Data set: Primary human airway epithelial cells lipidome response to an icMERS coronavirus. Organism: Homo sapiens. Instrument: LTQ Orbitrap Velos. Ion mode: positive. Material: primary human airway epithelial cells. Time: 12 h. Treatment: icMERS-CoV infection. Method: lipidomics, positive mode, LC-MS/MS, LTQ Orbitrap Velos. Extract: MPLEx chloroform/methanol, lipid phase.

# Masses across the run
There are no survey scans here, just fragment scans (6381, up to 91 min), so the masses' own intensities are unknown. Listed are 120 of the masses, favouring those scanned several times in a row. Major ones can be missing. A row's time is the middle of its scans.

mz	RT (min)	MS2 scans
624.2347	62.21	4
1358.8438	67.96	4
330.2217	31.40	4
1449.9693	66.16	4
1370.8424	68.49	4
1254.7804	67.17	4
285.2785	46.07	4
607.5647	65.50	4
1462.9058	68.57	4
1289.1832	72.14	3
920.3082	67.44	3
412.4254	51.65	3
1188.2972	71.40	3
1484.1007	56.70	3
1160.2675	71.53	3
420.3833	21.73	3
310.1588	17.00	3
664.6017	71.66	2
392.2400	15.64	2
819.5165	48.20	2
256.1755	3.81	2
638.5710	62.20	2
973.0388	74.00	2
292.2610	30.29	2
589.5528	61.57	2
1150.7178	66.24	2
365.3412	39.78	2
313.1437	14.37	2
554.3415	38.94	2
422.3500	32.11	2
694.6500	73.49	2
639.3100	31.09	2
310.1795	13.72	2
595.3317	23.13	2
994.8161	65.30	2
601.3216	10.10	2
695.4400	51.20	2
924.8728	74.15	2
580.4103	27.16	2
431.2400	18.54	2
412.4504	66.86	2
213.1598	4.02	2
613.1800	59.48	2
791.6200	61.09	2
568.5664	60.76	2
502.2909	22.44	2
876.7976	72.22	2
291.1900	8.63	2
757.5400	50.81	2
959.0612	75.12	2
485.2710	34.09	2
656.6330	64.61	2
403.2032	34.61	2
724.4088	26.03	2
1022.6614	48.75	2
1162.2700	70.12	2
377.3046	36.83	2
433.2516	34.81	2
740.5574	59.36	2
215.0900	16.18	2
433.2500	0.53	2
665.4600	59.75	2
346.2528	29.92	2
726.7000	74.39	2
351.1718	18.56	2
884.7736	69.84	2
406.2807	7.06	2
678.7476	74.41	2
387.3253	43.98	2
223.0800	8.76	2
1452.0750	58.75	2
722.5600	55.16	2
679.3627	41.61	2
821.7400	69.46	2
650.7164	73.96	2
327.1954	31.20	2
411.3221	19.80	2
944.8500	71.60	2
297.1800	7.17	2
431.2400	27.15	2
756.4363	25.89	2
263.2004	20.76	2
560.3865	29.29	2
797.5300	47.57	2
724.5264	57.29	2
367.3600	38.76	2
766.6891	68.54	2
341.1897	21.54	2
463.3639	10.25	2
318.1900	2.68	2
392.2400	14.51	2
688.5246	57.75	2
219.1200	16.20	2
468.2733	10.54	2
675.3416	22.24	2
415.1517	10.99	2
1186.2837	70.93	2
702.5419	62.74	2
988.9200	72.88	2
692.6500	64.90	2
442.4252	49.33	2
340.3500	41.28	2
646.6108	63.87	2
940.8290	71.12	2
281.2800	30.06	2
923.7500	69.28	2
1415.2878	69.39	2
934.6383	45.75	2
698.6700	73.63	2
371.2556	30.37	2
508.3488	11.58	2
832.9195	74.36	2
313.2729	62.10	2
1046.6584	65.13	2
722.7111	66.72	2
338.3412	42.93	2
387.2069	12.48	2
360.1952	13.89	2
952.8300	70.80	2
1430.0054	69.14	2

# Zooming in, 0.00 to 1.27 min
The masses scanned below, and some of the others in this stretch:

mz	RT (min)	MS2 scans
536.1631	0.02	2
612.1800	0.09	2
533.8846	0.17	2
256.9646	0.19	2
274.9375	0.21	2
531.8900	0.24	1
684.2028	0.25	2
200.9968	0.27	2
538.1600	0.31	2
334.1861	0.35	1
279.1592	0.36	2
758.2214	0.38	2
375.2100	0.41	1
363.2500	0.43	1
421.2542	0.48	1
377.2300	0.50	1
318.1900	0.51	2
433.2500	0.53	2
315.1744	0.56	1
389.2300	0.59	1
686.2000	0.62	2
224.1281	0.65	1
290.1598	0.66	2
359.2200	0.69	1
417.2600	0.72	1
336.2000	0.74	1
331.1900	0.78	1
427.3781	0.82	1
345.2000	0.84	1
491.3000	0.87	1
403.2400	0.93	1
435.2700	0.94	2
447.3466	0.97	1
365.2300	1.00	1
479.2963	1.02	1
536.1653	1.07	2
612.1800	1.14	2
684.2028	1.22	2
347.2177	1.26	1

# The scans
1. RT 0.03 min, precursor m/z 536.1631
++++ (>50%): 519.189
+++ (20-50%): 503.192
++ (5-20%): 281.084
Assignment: Likely siloxane background ion. This scan alone may not settle the call.

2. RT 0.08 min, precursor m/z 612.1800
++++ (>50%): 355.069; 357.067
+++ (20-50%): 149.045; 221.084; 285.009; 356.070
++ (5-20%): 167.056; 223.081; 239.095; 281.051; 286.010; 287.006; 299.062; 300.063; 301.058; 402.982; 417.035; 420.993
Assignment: Likely siloxane background ion. This scan alone may not settle the call.

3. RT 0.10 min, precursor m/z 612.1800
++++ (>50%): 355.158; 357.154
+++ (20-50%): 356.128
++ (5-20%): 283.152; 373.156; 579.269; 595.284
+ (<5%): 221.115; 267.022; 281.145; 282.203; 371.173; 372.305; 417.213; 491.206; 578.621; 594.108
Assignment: Likely siloxane background ion. This scan alone may not settle the call.

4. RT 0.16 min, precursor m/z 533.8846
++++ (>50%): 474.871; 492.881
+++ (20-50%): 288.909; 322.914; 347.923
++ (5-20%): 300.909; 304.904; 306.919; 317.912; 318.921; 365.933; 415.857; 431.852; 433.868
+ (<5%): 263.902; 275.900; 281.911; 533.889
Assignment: Likely inorganic or metal-containing ion.

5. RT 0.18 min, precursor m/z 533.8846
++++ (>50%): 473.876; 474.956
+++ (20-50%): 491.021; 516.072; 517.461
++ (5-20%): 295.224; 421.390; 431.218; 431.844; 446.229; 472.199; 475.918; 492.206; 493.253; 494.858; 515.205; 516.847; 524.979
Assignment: Likely inorganic or metal-containing ion. This scan alone may not settle the call.

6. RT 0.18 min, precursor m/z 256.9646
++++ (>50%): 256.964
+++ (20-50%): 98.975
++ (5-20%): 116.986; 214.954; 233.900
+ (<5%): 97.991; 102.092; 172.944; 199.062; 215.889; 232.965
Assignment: Likely inorganic or metal-containing ion.

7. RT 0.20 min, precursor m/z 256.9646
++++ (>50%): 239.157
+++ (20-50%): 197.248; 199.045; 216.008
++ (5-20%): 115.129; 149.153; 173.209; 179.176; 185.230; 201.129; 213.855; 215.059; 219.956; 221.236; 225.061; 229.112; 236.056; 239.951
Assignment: Likely inorganic or metal-containing ion. This scan alone may not settle the call.

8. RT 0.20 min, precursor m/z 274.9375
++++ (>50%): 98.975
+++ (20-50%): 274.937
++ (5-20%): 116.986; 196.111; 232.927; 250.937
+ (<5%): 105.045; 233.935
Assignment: Likely inorganic or metal-containing ion.

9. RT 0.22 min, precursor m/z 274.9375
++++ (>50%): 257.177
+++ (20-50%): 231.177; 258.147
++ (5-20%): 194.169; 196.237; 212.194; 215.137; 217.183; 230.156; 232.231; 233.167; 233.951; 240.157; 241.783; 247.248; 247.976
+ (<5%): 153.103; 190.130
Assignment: Likely inorganic or metal-containing ion. This scan alone may not settle the call.

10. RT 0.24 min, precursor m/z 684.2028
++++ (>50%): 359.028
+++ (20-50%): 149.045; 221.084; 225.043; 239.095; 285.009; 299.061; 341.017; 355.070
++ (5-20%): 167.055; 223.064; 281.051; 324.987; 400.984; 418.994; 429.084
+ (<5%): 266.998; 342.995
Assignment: Likely siloxane background ion.

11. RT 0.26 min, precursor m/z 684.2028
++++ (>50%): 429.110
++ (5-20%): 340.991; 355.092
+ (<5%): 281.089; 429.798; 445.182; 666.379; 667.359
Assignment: Likely siloxane background ion. This scan alone may not settle the call.

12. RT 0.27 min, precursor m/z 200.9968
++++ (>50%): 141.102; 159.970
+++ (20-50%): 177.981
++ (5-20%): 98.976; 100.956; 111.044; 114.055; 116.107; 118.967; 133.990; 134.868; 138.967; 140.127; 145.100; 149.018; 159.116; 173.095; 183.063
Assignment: Likely inorganic or metal-containing ion. This scan alone may not settle the call.

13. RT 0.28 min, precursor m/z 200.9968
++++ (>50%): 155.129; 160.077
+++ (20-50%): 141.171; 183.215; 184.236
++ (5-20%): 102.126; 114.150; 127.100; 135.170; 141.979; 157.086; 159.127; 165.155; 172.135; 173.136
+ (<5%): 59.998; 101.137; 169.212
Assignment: Likely inorganic or metal-containing ion. This scan alone may not settle the call.

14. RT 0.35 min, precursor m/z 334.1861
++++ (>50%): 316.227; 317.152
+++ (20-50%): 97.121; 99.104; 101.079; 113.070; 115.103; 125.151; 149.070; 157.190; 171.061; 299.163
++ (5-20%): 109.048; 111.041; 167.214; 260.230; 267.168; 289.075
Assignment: Fragments with one fitting formula: 113.070 C5H9N2O+.

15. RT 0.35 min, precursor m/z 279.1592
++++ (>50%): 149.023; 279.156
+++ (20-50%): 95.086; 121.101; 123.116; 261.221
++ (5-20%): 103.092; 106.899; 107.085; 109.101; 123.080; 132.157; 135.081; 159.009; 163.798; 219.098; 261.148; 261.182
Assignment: C16H23O4+; most likely C16H22O4 as [M+H]+. No structure assigned. Likely class: Benzene and substituted derivatives.
Peak formulas, by exact mass: 95.086 C7H11+; 107.085 C8H11+; 109.101 C8H13+; 121.101 C9H13+; 123.080 C8H11O+; 123.116 C9H15+; 135.081 C9H11O+; 149.023 C8H5O3+; 261.148 C16H21O3+; 279.156 C16H23O4+ precursor
Ranked candidates for C16H22O4 [M+H]+: Dibutyl phthalate, CCCCOC(=O)c1ccccc1C(=O)OCCCC: 0.13; Octyl hydrogen phthalate, CCCCCCCCOC(=O)c1ccccc1C(=O)O: 0.03; none of these: 0.84

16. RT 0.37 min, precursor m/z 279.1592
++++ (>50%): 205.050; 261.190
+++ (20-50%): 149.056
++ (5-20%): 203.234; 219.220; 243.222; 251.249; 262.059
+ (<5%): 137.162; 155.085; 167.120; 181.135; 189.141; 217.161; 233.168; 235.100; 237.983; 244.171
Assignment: Ion formula C16H23O4+; adduct and structure open. This scan alone may not settle the call. Some main peaks are unassigned, so the spectrum may be mixed.

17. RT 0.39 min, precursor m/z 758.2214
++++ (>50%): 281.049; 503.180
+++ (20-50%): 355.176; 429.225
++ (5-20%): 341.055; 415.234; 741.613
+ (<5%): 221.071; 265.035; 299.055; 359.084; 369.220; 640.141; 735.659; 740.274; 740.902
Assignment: Likely siloxane background ion. This scan alone may not settle the call.

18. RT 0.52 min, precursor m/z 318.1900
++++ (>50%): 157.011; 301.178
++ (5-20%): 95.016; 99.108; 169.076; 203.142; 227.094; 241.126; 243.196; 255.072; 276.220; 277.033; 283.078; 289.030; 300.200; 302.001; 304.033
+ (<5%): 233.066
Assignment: Ion formula C15H28NO6+; adduct and structure open. This scan alone may not settle the call. Some main peaks are unassigned, so the spectrum may be mixed.

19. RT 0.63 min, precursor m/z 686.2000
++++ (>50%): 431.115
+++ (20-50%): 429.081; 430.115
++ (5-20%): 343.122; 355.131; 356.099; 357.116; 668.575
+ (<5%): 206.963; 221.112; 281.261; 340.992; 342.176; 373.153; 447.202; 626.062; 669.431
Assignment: Likely siloxane background ion. This scan alone may not settle the call.

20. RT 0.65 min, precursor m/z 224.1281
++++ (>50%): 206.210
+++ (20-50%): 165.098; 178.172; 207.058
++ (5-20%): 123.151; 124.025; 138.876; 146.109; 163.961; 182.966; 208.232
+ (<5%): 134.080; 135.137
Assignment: Ion formula probably C12H18NO3+. This scan alone may not settle the call. Some main peaks are unassigned, so the spectrum may be mixed.

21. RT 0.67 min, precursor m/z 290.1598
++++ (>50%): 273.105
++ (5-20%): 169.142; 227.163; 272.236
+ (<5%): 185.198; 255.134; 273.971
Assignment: Ion formula C13H24NO6+; adduct and structure open. This scan alone may not settle the call. Some main peaks are unassigned, so the spectrum may be mixed.

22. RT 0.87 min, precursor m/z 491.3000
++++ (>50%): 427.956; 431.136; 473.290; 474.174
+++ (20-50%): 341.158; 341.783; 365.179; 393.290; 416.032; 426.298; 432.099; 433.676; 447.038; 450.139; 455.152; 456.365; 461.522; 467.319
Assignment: Ion formula probably C28H43O7+. Some main peaks are unassigned, so the spectrum may be mixed.

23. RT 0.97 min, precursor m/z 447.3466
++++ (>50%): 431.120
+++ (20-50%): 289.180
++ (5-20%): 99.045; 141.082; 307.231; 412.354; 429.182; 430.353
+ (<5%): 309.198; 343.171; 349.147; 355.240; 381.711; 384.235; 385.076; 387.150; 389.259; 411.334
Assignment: Ion formula probably C28H47O4+. Some main peaks are unassigned, so the spectrum may be mixed.

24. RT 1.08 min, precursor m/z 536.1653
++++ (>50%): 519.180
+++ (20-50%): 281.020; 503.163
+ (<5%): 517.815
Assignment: Likely siloxane background ion. This scan alone may not settle the call.

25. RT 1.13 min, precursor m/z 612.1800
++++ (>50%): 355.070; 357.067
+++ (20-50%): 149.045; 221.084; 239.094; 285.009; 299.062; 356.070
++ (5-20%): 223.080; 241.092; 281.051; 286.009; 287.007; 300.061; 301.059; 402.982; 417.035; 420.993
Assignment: Likely siloxane background ion. This scan alone may not settle the call.

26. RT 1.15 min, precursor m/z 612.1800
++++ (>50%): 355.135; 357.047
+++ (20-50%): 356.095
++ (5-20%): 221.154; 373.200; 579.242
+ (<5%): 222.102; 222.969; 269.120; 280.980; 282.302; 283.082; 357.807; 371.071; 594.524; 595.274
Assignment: Likely siloxane background ion. This scan alone may not settle the call.

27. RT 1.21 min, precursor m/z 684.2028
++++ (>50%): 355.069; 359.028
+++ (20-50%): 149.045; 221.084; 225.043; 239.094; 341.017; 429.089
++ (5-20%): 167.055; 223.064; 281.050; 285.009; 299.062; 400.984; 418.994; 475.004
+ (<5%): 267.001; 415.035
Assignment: Likely siloxane background ion.

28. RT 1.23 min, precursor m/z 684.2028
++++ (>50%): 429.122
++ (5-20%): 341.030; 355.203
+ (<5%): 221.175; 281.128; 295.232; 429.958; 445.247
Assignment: Likely siloxane background ion. This scan alone may not settle the call.

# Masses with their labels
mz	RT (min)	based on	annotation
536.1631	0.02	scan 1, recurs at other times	probably a siloxane background ion (perhaps background, or a peak's tail)
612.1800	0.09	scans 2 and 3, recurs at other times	probably a siloxane background ion (perhaps background, or a peak's tail)
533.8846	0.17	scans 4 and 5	probably an inorganic or metal-containing ion
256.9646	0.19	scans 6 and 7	probably an inorganic or metal-containing ion
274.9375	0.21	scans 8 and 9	probably an inorganic or metal-containing ion
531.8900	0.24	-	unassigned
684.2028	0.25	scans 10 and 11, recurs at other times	probably a siloxane background ion (perhaps background, or a peak's tail)
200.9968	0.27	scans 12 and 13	probably an inorganic or metal-containing ion
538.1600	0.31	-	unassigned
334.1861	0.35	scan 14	unassigned
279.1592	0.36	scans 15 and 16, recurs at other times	probably C16H22O4 [M+H]+ (perhaps background, or a peak's tail)
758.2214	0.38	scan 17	probably a siloxane background ion
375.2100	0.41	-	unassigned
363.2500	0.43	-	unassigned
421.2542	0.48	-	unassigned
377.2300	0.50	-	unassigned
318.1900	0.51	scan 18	probably C15H28NO6+ (the spectrum may be mixed)
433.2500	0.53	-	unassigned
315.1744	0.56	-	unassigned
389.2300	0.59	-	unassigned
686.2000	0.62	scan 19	probably a siloxane background ion
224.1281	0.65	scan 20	tentatively C12H18NO3+ (the spectrum may be mixed)
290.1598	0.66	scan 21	probably C13H24NO6+ (the spectrum may be mixed)
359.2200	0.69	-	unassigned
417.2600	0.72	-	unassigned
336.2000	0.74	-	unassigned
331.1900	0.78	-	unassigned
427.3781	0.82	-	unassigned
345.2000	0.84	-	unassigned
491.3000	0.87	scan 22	tentatively C28H43O7+ (the spectrum may be mixed)
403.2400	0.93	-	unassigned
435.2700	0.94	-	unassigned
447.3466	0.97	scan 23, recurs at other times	tentatively C28H47O4+ (the spectrum may be mixed) (perhaps background, or a peak's tail)
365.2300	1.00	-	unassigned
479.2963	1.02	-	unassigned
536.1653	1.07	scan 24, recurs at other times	probably a siloxane background ion (perhaps background, or a peak's tail)
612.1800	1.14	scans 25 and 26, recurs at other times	probably a siloxane background ion (perhaps background, or a peak's tail)
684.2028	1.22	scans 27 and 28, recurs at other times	probably a siloxane background ion (perhaps background, or a peak's tail)
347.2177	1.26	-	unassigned